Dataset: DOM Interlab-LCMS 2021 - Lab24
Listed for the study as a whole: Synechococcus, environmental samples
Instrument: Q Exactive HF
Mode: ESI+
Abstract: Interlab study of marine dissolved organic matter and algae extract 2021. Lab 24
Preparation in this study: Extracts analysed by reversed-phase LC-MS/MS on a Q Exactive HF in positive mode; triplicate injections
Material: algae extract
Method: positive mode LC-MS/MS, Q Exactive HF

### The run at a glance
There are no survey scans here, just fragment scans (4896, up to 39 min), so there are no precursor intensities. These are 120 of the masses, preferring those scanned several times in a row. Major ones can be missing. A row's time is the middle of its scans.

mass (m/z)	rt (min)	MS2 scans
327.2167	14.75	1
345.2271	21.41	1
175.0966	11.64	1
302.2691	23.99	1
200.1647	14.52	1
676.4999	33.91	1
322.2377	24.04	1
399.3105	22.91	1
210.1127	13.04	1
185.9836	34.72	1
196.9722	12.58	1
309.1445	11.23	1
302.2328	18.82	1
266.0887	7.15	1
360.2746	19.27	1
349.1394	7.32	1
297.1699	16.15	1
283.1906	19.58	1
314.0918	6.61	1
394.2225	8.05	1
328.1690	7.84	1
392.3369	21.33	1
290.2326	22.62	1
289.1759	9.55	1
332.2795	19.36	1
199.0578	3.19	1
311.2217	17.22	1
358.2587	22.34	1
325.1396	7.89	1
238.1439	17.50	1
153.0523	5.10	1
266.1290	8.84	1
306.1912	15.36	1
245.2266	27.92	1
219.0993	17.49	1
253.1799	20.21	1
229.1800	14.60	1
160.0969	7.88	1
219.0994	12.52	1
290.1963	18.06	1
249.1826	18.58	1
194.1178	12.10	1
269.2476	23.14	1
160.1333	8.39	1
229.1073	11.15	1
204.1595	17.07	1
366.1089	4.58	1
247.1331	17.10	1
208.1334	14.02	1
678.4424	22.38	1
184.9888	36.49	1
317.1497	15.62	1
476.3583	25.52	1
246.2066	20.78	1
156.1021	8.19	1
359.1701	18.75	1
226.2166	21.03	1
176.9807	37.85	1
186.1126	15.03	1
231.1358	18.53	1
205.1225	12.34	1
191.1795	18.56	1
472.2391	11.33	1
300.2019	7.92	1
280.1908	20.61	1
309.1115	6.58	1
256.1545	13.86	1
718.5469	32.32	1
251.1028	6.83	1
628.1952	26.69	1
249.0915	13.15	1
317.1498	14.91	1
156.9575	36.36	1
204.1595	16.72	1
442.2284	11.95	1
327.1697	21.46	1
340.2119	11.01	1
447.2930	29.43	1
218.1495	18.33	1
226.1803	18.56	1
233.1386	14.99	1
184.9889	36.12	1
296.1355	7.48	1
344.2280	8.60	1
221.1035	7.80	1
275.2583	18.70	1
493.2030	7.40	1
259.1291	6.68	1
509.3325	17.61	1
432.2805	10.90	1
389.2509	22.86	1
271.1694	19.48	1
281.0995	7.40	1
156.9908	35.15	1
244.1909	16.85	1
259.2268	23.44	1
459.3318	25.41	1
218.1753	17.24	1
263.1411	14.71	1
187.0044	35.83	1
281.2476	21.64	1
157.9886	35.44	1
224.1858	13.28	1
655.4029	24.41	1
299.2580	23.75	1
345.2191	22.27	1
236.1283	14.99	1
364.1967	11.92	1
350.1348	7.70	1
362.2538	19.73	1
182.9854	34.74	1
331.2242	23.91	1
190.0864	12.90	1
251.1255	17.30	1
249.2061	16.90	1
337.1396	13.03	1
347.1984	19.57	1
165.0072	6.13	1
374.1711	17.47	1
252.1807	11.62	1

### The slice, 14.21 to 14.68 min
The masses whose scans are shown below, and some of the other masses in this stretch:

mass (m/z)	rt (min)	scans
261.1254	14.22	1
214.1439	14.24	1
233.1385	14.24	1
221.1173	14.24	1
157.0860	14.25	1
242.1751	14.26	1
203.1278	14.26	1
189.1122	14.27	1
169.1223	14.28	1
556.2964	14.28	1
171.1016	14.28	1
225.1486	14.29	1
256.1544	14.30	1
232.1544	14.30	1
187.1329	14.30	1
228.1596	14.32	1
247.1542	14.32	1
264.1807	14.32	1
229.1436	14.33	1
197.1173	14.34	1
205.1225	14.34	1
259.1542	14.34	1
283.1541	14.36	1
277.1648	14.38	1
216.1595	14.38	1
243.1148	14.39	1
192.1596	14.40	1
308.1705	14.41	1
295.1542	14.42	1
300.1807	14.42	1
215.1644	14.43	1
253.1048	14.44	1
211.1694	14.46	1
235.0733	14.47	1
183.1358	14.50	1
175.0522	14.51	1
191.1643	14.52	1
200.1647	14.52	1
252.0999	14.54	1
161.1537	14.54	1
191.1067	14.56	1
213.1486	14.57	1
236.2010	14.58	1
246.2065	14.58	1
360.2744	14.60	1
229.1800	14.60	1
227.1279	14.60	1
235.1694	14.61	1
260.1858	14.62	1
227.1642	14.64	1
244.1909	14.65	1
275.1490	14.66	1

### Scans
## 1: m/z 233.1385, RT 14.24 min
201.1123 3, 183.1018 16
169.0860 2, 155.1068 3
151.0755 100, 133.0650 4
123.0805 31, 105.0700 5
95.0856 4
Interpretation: Likely formula C11H20O5 ([M+H]+, ion C11H21O5+).
Peak assignments: 95.0856 C7H11+ (C4H10O5 lost); 105.0700 C8H9+; 123.0805 C8H11O+; 133.0650 C9H9O+; 151.0755 C9H11O2+; 183.1018 C10H15O3+

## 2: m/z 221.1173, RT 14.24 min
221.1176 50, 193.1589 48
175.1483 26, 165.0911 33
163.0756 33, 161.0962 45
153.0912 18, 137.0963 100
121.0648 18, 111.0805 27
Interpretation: Composition C13H17O3+; not identified further.
Peak assignments: 111.0805 C7H11O+ (C6H6O2 lost); 121.0648 C8H9O+ (C5H8O2 lost); 137.0963 C9H13O+ (C4H4O2 lost); 153.0912 C9H13O2+ (C4H4O lost); 161.0962 C11H13O+ (C2H4O2 lost); 163.0756 C10H11O2+ (C3H6O lost); 165.0911 C10H13O2+ (C3H4O lost); 221.1176 C13H17O3+ precursor

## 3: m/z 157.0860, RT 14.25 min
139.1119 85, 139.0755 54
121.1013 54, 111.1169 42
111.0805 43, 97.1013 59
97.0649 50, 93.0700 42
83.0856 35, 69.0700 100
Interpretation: Composition C8H13O3+; not identified further. Possibly formed in the source.
Peak assignments: 69.0700 C5H9+ (C3H4O3 lost); 83.0856 C6H11+ (C2H2O3 lost); 93.0700 C7H9+ (CH2O2 + H2O lost); 97.0649 C6H9O+ (C2H4O2 lost); 111.0805 C7H11O+ (CH2O2 lost); 139.0755 C8H11O2+ (H2O lost)

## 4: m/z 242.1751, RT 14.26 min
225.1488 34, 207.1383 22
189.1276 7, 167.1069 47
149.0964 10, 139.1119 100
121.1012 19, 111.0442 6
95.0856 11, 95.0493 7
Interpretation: Composition C13H24NO3+; not identified further.
Peak assignments: 95.0493 C6H7O+ (C7H17NO2 lost); 95.0856 C7H11+ (C6H13NO3 lost); 111.0442 C6H7O2+ (C7H17NO lost); 139.1119 C9H15O+ (C4H9NO2 lost); 149.0964 C10H13O+; 167.1069 C10H15O2+ (C3H9NO lost); 189.1276 C13H17O+ (2 H2O + NH3 lost); 207.1383 C13H19O2+ (H2O + NH3 lost); 225.1488 C13H21O3+ (NH3 lost)

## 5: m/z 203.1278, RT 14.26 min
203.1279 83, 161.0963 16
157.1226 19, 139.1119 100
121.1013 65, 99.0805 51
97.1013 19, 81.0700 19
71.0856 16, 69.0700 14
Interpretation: Likely formula C10H18O4 ([M+H]+, ion C10H19O4+). Likely class: Fatty Acyls.
Ranked candidates for C10H18O4 [M+H]+: Sebacic acid, O=C(O)CCCCCCCCC(=O)O, p=0.33; something else, p=0.67
Peak assignments: 69.0700 C5H9+ (C5H10O4 lost); 71.0856 C5H11+ (C5H8O4 lost); 81.0700 C6H9+ (C4H10O4 lost); 97.1013 C7H13+ (C3H6O4 lost); 99.0805 C6H11O+ (C4H8O3 lost); 139.1119 C9H15O+ (CH2O2 + H2O lost); 157.1226 C9H17O2+ (CH2O2 lost); 203.1279 C10H19O4+ precursor

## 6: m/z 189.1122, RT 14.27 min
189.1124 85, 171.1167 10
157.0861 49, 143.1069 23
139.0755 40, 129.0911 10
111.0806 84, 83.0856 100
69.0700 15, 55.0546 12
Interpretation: [M+H]+ of C9H16O4; a weak lead is Suberic acid monomethyl ester, COC(=O)CCCCCCC(=O)O or something close to it.
Ranked candidates for C9H16O4 [M+H]+: Suberic acid monomethyl ester, COC(=O)CCCCCCC(=O)O, p=0.34; Azelaic acid, O=C(O)CCCCCCCC(=O)O, p=0.10; something else, p=0.56
Peak assignments: 55.0546 C4H7+ (C5H10O4 lost); 69.0700 C5H9+ (C4H8O4 lost); 83.0856 C6H11+ (C3H6O4 lost); 111.0806 C7H11O+ (C2H6O3 lost); 129.0911 C7H13O2+ (C2H4O2 lost); 139.0755 C8H11O2+; 143.1069 C8H15O2+ (CH2O2 lost); 157.0861 C8H13O3+ (CH4O lost); 189.1124 C9H17O4+ precursor

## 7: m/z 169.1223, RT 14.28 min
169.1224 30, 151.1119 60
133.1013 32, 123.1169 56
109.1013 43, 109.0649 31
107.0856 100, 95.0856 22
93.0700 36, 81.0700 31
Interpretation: Composition C10H17O2+; not identified further.
Peak assignments: 81.0700 C6H9+ (C4H8O2 lost); 93.0700 C7H9+ (C3H8O2 lost); 95.0856 C7H11+ (C3H6O2 lost); 107.0856 C8H11+ (C2H6O2 lost); 109.0649 C7H9O+ (C3H8O lost); 109.1013 C8H13+ (C2H4O2 lost); 123.1169 C9H15+ (CH2O2 lost); 133.1013 C10H13+ (2 H2O lost); 151.1119 C10H15O+ (H2O lost); 169.1224 C10H17O2+ precursor

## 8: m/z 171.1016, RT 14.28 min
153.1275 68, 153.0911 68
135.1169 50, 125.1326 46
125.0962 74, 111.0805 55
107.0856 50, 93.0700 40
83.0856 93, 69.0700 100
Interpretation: Likely formula C9H14O3 ([M+H]+, ion C9H15O3+).
Ranked candidates for C9H14O3 [M+H]+: 4-hydroxybut-2-enyl 2-methylbut-2-enoate, CC=C(C)C(=O)OCC=CCO, p=0.09; [(Z)-hex-2-enyl] 2-oxopropanoate, CCCC=CCOC(=O)C(C)=O, p=0.04; something else, p=0.87
Peak assignments: 69.0700 C5H9+ (C4H6O3 lost); 83.0856 C6H11+ (C3H4O3 lost); 93.0700 C7H9+ (C2H6O3 lost); 107.0856 C8H11+ (CH2O2 + H2O lost); 111.0805 C7H11O+ (C2H4O2 lost); 125.0962 C8H13O+ (CH2O2 lost); 153.0911 C9H13O2+ (H2O lost)

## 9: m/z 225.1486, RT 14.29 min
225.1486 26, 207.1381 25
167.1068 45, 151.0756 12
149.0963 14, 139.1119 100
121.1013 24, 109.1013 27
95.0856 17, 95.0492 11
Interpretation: Composition C13H21O3+; not identified further.
Peak assignments: 95.0492 C6H7O+ (C7H14O2 lost); 95.0856 C7H11+ (C6H10O3 lost); 109.1013 C8H13+ (C5H8O3 lost); 139.1119 C9H15O+ (C4H6O2 lost); 149.0963 C10H13O+ (C3H8O2 lost); 151.0756 C9H11O2+ (C4H10O lost); 167.1068 C10H15O2+ (C3H6O lost); 207.1381 C13H19O2+ (H2O lost); 225.1486 C13H21O3+ precursor

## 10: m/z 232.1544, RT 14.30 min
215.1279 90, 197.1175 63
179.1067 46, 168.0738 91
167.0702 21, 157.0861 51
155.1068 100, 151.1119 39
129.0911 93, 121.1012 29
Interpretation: Likely formula C11H18O4 ([M+NH4]+, ion C11H22NO4+).
Peak assignments: 129.0911 C7H13O2+ (C4H9NO2 lost); 151.1119 C10H15O+; 155.1068 C9H15O2+ (C2H7NO2 lost); 157.0861 C8H13O3+ (C3H9NO lost); 179.1067 C11H15O2+ (2 H2O + NH3 lost); 197.1175 C11H17O3+ (H2O + NH3 lost); 215.1279 C11H19O4+ (NH3 lost)

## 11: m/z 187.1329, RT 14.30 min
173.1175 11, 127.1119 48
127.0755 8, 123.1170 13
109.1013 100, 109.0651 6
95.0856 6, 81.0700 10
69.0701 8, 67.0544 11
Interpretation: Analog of 3-hydroxy-8-undecenoic acid (CCC=CCCCCC(O)CC(=O)O); mass difference -14.0157, -CH2. Likely C10H18O3, observed as [M+H]+. The formula is firmer than the structure.
Peak assignments: 67.0544 C5H7+ (C5H12O3 lost); 69.0701 C5H9+ (C5H10O3 lost); 81.0700 C6H9+ (C4H10O3 lost); 95.0856 C7H11+ (C3H8O3 lost); 109.0651 C7H9O+; 109.1013 C8H13+ (C2H6O3 lost); 123.1170 C9H15+ (CH2O2 + H2O lost); 127.0755 C7H11O2+ (C3H8O lost); 127.1119 C8H15O+ (C2H4O2 lost)

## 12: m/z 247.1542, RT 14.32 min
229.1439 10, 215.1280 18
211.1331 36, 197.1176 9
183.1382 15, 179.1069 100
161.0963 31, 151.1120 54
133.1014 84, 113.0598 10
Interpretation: Composition C12H23O5+; not identified further.
Peak assignments: 113.0598 C6H9O2+ (C6H14O3 lost); 133.1014 C10H13+; 151.1120 C10H15O+; 161.0963 C11H13O+; 179.1069 C11H15O2+; 183.1382 C11H19O2+ (CH2O2 + H2O lost); 197.1176 C11H17O3+; 211.1331 C12H19O3+ (2 H2O lost); 215.1280 C11H19O4+ (CH4O lost); 229.1439 C12H21O4+ (H2O lost)

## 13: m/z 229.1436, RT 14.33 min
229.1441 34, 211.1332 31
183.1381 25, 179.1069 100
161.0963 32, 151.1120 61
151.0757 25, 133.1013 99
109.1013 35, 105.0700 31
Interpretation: Composition C12H21O4+; not identified further.
Peak assignments: 105.0700 C8H9+; 109.1013 C8H13+ (C4H8O4 lost); 133.1013 C10H13+; 151.0757 C9H11O2+; 151.1120 C10H15O+ (C2H6O3 lost); 161.0963 C11H13O+; 179.1069 C11H15O2+; 183.1381 C11H19O2+ (CH2O2 lost); 211.1332 C12H19O3+ (H2O lost); 229.1441 C12H21O4+ precursor

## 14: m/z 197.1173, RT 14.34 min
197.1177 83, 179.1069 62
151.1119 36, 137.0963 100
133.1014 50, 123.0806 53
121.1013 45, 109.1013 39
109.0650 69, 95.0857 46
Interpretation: Composition C11H17O3+; not identified further.
Peak assignments: 95.0857 C7H11+ (C4H6O3 lost); 109.0650 C7H9O+ (C4H8O2 lost); 109.1013 C8H13+ (C3H4O3 lost); 123.0806 C8H11O+ (C3H6O2 lost); 133.1014 C10H13+ (CH2O2 + H2O lost); 137.0963 C9H13O+ (C2H4O2 lost); 151.1119 C10H15O+ (CH2O2 lost); 179.1069 C11H15O2+ (H2O lost); 197.1177 C11H17O3+ precursor

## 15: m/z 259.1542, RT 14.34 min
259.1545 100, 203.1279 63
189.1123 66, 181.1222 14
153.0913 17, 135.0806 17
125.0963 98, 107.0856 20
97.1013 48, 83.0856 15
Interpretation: Composition C13H23O5+; not identified further.
Peak assignments: 83.0856 C6H11+ (C7H12O5 lost); 97.1013 C7H13+ (C6H10O5 lost); 107.0856 C8H11+ (C5H12O5 lost); 125.0963 C8H13O+ (C5H10O4 lost); 135.0806 C9H11O+; 153.0913 C9H13O2+ (C4H10O3 lost); 181.1222 C11H17O2+ (C2H6O3 lost); 189.1123 C9H17O4+ (C4H6O lost); 203.1279 C10H19O4+ (C3H4O lost); 259.1545 C13H23O5+ precursor

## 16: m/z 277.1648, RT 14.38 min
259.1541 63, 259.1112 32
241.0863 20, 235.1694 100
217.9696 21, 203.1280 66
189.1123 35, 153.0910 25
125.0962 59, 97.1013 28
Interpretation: Composition C13H25O6+; not identified further. This ion alone may not settle the call.
Peak assignments: 97.1013 C7H13+ (C6H12O6 lost); 125.0962 C8H13O+ (C5H12O5 lost); 189.1123 C9H17O4+ (C4H8O2 lost); 203.1280 C10H19O4+ (C3H6O2 lost); 259.1541 C13H23O5+ (H2O lost)

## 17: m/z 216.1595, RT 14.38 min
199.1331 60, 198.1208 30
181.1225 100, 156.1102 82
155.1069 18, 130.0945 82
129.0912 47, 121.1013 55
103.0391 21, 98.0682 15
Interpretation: Likely formula C11H18O3 ([M+NH4]+, ion C11H22NO3+).
Peak assignments: 103.0391 C4H7O3+ (C7H15N lost); 129.0912 C7H13O2+ (C4H9NO lost); 155.1069 C9H15O2+ (C2H7NO lost); 181.1225 C11H17O2+ (H2O + NH3 lost); 199.1331 C11H19O3+ (NH3 lost)

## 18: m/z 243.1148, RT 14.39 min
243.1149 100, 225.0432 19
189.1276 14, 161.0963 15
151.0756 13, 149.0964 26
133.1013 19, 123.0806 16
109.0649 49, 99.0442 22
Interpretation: Tentative composition C13H20ClO2+. This spectrum alone may not be enough to confirm it.
Peak assignments: 99.0442 C5H7O2+ (C8H13Cl lost); 109.0649 C7H9O+ (C6H11ClO lost); 123.0806 C8H11O+ (C5H9ClO lost); 133.1013 C10H13+ (C3H7ClO2 lost); 149.0964 C10H13O+ (C3H7ClO lost); 151.0756 C9H11O2+ (C4H9Cl lost); 161.0963 C11H13O+; 189.1276 C13H17O+; 243.1149 C13H20ClO2+ precursor

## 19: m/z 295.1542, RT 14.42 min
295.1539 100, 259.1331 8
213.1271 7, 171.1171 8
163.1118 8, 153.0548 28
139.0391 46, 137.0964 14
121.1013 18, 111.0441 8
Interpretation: Likely formula C16H22O5 ([M+H]+, ion C16H23O5+).
Peak assignments: 111.0441 C6H7O2+ (C10H16O3 lost); 137.0964 C9H13O+ (C7H10O4 lost); 139.0391 C7H7O3+ (C9H16O2 lost); 153.0548 C8H9O3+ (C8H14O2 lost); 163.1118 C11H15O+ (C5H8O4 lost); 171.1171 C13H15+ (C3H8O5 lost); 213.1271 C15H17O+; 259.1331 C16H19O3+ (2 H2O lost); 295.1539 C16H23O5+ precursor

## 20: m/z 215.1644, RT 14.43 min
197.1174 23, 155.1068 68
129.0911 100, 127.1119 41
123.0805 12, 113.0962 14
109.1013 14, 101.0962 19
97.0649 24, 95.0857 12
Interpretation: Likely formula C12H22O3 ([M+H]+, ion C12H23O3+).
Peak assignments: 95.0857 C7H11+ (C5H12O3 lost); 97.0649 C6H9O+ (C6H14O2 lost); 101.0962 C6H13O+ (C6H10O2 lost); 109.1013 C8H13+ (C4H10O3 lost); 113.0962 C7H13O+ (C5H10O2 lost); 127.1119 C8H15O+ (C4H8O2 lost); 129.0911 C7H13O2+ (C5H10O lost); 155.1068 C9H15O2+ (C3H8O lost)

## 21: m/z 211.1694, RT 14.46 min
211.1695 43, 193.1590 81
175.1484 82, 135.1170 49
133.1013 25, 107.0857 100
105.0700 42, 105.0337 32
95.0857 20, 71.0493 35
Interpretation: Likely formula C13H22O2 ([M+H]+, ion C13H23O2+).
Peak assignments: 71.0493 C4H7O+ (C9H16O lost); 95.0857 C7H11+ (C6H12O2 lost); 105.0700 C8H9+; 107.0857 C8H11+ (C5H12O2 lost); 133.1013 C10H13+; 135.1170 C10H15+ (C3H8O2 lost); 175.1484 C13H19+ (2 H2O lost); 193.1590 C13H21O+ (H2O lost); 211.1695 C13H23O2+ precursor

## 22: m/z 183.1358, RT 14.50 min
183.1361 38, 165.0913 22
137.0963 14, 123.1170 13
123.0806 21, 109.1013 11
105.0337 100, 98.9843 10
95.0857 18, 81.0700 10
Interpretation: Composition C9H20NaO2+; not identified further. This ion alone may not settle the call. Some main peaks are unassigned, so the spectrum may be mixed.

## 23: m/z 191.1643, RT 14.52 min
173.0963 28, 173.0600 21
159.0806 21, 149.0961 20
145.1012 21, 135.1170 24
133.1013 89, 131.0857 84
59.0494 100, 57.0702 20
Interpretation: Likely formula C10H22O3 ([M+H]+, ion C10H23O3+).

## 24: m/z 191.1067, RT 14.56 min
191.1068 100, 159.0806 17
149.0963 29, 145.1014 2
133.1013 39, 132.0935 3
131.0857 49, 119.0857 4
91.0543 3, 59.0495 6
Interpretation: Composition C12H15O2+; not identified further.
Peak assignments: 59.0495 C3H7O+ (C9H8O lost); 91.0543 C7H7+ (C5H8O2 lost); 119.0857 C9H11+ (C3H4O2 lost); 131.0857 C10H11+ (C2H4O2 lost); 133.1013 C10H13+ (C2H2O2 lost); 145.1014 C11H13+ (CH2O2 lost); 149.0963 C10H13O+ (C2H2O lost); 159.0806 C11H11O+ (CH4O lost); 191.1068 C12H15O2+ precursor

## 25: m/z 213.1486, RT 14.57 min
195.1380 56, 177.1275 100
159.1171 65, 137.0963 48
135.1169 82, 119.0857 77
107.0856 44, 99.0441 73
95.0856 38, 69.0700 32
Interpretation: Likely formula C12H20O3 ([M+H]+, ion C12H21O3+).
Peak assignments: 69.0700 C5H9+ (C7H12O3 lost); 95.0856 C7H11+ (C5H10O3 lost); 99.0441 C5H7O2+ (C7H14O lost); 107.0856 C8H11+ (C4H10O3 lost); 119.0857 C9H11+; 135.1169 C10H15+ (C2H6O3 lost); 137.0963 C9H13O+ (C3H8O2 lost); 159.1171 C12H15+ (3 H2O lost); 177.1275 C12H17O+ (2 H2O lost); 195.1380 C12H19O2+ (H2O lost)

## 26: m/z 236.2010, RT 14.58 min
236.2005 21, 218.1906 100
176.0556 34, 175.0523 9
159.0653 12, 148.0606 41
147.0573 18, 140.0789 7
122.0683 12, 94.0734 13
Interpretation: Likely formula C15H25NO ([M+H]+, ion C15H26NO+).

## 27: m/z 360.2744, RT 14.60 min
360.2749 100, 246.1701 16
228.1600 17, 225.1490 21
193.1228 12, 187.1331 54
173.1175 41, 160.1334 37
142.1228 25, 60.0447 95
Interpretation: Likely formula C19H37NO5 ([M+H]+, ion C19H38NO5+).
Peak assignments: 60.0447 C2H6NO+; 142.1228 C8H16NO+; 160.1334 C8H18NO2+; 173.1175 C9H17O3+ (C10H21NO2 lost); 187.1331 C10H19O3+ (C9H19NO2 lost); 193.1228 C12H17O2+; 228.1600 C12H22NO3+ (C7H16O2 lost); 246.1701 C12H24NO4+ (C7H14O lost); 360.2749 C19H38NO5+ precursor

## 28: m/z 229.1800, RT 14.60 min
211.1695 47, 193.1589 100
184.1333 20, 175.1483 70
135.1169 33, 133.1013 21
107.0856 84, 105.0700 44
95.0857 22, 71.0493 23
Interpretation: Likely formula C13H24O3 ([M+H]+, ion C13H25O3+).
Peak assignments: 71.0493 C4H7O+ (C9H18O2 lost); 95.0857 C7H11+ (C6H14O3 lost); 105.0700 C8H9+; 107.0856 C8H11+; 133.1013 C10H13+; 135.1169 C10H15+; 175.1483 C13H19+ (3 H2O lost); 193.1589 C13H21O+ (2 H2O lost); 211.1695 C13H23O2+ (H2O lost)

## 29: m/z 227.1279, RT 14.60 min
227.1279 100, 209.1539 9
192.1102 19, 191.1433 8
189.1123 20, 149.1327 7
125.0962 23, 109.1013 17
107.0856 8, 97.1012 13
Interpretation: Likely formula C12H18O4 ([M+H]+, ion C12H19O4+).
Peak assignments: 97.1012 C7H13+ (C5H6O4 lost); 107.0856 C8H11+ (C4H8O4 lost); 109.1013 C8H13+ (C4H6O4 lost); 125.0962 C8H13O+ (C4H6O3 lost); 149.1327 C11H17+ (CH2O4 lost); 189.1123 C9H17O4+ (C3H2 lost); 227.1279 C12H19O4+ precursor

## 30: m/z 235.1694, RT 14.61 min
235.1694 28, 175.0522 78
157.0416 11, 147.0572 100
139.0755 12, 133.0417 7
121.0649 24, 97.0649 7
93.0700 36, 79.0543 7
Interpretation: Tentative composition C15H23O2+. Some main peaks are unassigned, so the spectrum may be mixed.

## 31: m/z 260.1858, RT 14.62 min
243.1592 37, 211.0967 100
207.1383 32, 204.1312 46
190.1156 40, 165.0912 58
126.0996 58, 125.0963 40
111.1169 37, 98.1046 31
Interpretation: Likely formula C13H22O4 ([M+NH4]+, ion C13H26NO4+).
Peak assignments: 111.1169 C8H15+ (C5H11NO4 lost); 125.0963 C8H13O+ (C5H13NO3 lost); 165.0912 C10H13O2+; 207.1383 C13H19O2+ (2 H2O + NH3 lost); 243.1592 C13H23O4+ (NH3 lost)

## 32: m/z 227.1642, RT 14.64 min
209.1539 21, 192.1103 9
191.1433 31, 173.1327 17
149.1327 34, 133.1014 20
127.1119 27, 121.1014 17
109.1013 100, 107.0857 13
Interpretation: Likely formula C13H22O3 ([M+H]+, ion C13H23O3+).
Peak assignments: 107.0857 C8H11+ (C5H12O3 lost); 109.1013 C8H13+ (C5H10O3 lost); 127.1119 C8H15O+ (C5H8O2 lost); 133.1014 C10H13+; 149.1327 C11H17+ (C2H6O3 lost); 173.1327 C13H17+ (3 H2O lost); 191.1433 C13H19O+ (2 H2O lost); 209.1539 C13H21O2+ (H2O lost)

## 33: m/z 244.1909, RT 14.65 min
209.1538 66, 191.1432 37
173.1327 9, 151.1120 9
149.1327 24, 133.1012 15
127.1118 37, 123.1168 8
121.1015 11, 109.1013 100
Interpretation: Likely formula C13H22O3 ([M+NH4]+, ion C13H26NO3+).
Peak assignments: 109.1013 C8H13+ (C5H13NO3 lost); 123.1168 C9H15+ (C4H11NO3 lost); 127.1118 C8H15O+ (C5H11NO2 lost); 133.1012 C10H13+; 149.1327 C11H17+; 151.1120 C10H15O+; 173.1327 C13H17+; 191.1432 C13H19O+ (2 H2O + NH3 lost); 209.1538 C13H21O2+ (H2O + NH3 lost)

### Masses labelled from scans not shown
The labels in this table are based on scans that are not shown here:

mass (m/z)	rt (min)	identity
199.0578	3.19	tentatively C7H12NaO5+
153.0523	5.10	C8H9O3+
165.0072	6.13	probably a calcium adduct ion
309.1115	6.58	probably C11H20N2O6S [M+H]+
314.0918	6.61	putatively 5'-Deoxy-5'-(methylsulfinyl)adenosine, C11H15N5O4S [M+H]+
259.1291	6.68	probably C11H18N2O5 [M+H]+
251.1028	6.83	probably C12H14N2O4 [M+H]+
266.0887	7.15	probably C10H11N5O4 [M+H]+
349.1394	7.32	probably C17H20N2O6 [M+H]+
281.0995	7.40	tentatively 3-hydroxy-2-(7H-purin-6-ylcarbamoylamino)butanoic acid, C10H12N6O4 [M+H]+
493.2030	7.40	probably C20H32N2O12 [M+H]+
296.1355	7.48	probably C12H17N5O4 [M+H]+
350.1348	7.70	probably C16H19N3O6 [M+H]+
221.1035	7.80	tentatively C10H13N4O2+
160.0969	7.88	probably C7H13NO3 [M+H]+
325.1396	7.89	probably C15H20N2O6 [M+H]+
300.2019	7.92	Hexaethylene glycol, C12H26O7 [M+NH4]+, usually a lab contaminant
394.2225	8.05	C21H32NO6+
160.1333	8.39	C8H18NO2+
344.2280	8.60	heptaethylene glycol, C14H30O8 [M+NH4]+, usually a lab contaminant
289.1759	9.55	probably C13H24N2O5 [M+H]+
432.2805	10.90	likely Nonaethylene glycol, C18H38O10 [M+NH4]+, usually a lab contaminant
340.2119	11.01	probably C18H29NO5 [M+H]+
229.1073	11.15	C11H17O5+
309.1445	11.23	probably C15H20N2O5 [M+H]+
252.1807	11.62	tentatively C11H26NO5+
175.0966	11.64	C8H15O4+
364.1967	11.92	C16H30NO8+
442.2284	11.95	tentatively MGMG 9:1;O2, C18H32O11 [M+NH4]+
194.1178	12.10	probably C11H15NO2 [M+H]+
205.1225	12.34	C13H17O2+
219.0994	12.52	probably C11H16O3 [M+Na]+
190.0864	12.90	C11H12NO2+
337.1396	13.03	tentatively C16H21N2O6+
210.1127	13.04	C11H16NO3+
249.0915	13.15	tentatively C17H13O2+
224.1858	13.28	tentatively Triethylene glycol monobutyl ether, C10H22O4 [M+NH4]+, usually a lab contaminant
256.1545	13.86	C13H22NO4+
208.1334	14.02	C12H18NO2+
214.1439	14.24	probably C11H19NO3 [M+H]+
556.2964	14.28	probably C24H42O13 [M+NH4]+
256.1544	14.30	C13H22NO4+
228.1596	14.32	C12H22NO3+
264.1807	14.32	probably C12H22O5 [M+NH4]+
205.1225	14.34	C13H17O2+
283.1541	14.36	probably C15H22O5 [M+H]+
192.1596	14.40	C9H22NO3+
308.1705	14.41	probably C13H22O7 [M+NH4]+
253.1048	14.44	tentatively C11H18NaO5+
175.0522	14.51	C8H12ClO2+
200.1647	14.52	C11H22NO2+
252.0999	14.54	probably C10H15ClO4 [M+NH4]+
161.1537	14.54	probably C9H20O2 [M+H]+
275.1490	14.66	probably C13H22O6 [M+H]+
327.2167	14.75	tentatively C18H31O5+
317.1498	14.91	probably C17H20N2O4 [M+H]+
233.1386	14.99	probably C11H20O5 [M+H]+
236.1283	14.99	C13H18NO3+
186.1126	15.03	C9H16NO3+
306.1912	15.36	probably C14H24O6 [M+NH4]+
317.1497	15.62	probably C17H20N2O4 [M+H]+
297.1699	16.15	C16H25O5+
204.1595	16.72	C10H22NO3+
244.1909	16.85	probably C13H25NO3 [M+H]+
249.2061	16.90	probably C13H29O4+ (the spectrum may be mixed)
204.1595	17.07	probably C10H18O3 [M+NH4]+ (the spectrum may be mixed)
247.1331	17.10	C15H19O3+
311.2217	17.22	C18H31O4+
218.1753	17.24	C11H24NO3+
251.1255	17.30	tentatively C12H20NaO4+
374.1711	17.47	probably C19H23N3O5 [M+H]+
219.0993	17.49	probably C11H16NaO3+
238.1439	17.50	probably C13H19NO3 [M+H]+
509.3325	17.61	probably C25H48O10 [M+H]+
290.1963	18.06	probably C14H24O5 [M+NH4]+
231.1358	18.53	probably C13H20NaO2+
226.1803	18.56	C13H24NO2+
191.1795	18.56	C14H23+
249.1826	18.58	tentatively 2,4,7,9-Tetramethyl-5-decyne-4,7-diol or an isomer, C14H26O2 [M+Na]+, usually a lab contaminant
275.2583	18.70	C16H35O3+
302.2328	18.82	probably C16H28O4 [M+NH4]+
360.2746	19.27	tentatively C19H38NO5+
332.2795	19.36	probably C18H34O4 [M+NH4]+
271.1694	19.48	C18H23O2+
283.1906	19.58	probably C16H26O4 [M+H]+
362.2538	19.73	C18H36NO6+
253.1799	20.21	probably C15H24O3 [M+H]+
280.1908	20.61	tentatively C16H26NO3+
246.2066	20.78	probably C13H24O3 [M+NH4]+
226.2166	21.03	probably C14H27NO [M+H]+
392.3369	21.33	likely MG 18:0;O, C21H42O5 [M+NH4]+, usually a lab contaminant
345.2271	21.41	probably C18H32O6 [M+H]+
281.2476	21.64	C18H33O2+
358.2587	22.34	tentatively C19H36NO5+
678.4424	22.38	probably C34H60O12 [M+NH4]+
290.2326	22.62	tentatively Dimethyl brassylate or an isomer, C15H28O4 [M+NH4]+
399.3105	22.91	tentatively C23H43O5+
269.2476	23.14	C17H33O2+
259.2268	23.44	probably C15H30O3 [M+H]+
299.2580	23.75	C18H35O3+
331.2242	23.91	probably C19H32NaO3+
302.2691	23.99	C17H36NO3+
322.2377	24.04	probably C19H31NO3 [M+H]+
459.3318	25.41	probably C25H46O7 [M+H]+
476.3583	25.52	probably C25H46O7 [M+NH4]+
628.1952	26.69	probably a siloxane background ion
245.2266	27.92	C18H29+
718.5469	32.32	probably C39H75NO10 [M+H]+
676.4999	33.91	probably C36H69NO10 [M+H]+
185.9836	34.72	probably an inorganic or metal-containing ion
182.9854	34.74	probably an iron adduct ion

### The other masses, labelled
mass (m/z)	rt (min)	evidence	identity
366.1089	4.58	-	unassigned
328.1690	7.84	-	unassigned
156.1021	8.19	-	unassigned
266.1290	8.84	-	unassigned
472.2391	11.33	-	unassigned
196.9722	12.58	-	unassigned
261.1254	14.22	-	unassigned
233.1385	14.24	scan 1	probably C11H20O5 [M+H]+
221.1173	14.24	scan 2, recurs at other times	C13H17O3+ (perhaps background, or a peak's tail)
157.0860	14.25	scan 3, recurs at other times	C8H13O3+ (perhaps background, or a peak's tail)
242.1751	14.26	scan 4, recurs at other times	C13H24NO3+ (perhaps background, or a peak's tail)
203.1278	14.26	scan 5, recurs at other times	probably C10H18O4 [M+H]+ (perhaps background, or a peak's tail)
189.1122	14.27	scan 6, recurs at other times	tentatively Suberic acid monomethyl ester or an isomer, C9H16O4 [M+H]+ (perhaps background, or a peak's tail)
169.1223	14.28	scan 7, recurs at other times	C10H17O2+ (perhaps background, or a peak's tail)
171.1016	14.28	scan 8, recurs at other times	probably C9H14O3 [M+H]+ (perhaps background, or a peak's tail)
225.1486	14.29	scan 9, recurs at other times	C13H21O3+ (perhaps background, or a peak's tail)
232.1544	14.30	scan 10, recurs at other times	probably C11H18O4 [M+NH4]+ (perhaps background, or a peak's tail)
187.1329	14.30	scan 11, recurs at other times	probably C10H18O3 [M+H]+ (perhaps background, or a peak's tail)
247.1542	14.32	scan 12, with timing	probably [M+H]+ of the molecule that gives 264.1807 (C12H22O5)
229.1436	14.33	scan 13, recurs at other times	C12H21O4+ (perhaps background, or a peak's tail)
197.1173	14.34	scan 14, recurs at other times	C11H17O3+ (perhaps background, or a peak's tail)
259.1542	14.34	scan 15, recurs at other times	C13H23O5+ (perhaps background, or a peak's tail)
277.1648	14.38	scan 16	probably C13H25O6+
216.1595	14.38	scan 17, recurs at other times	probably C11H18O3 [M+NH4]+ (perhaps background, or a peak's tail)
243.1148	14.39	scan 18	tentatively C13H20ClO2+
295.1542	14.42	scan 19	probably C16H22O5 [M+H]+
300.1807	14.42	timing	probably [M+NH4]+ of the molecule that gives 283.1541 (C15H22O5)
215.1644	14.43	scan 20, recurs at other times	probably C12H22O3 [M+H]+ (perhaps background, or a peak's tail)
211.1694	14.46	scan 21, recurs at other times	probably C13H22O2 [M+H]+ (perhaps background, or a peak's tail)
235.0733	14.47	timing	probably [M+H]+ of the molecule that gives 252.0999 (C10H15ClO4)
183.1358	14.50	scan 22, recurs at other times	probably C9H20NaO2+ (the spectrum may be mixed) (perhaps background, or a peak's tail)
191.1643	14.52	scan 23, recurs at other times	probably C10H22O3 [M+H]+ (perhaps background, or a peak's tail)
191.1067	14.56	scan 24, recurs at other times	C12H15O2+ (perhaps background, or a peak's tail)
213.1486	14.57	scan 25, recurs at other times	probably C12H20O3 [M+H]+ (perhaps background, or a peak's tail)
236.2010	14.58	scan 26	probably C15H25NO [M+H]+
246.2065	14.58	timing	probably [M+NH4]+ of the molecule that gives 229.1800 (C13H24O3)
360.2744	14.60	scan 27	probably C19H37NO5 [M+H]+
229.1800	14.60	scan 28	probably C13H24O3 [M+H]+
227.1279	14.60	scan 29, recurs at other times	probably C12H18O4 [M+H]+ (perhaps background, or a peak's tail)
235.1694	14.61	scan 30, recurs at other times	tentatively C15H23O2+ (the spectrum may be mixed) (perhaps background, or a peak's tail)
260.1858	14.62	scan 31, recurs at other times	probably C13H22O4 [M+NH4]+ (perhaps background, or a peak's tail)
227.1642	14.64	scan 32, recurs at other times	probably C13H22O3 [M+H]+ (perhaps background, or a peak's tail)
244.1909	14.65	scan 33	probably C13H22O3 [M+NH4]+
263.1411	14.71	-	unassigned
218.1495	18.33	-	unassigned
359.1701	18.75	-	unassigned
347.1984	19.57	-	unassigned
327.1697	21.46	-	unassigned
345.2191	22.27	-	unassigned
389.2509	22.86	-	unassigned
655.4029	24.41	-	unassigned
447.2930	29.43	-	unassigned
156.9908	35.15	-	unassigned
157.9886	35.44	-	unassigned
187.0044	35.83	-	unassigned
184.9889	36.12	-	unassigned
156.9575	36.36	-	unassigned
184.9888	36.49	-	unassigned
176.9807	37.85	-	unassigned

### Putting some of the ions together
- At 14.32 min, 2 masses probably come from one molecule, C12H22O5: 264.1807 [M+NH4]+ and 247.1542 [M+H]+.
- At 14.36 min, 2 masses probably come from one molecule, C15H22O5: 283.1541 [M+H]+ and 300.1807 [M+NH4]+.
- At 14.54 min, 2 masses probably come from one molecule, C10H15ClO4: 252.0999 [M+NH4]+ and 235.0733 [M+H]+.
- At 14.60 min, 2 masses probably come from one molecule, C13H24O3: 229.1800 [M+H]+ and 246.2065 [M+NH4]+.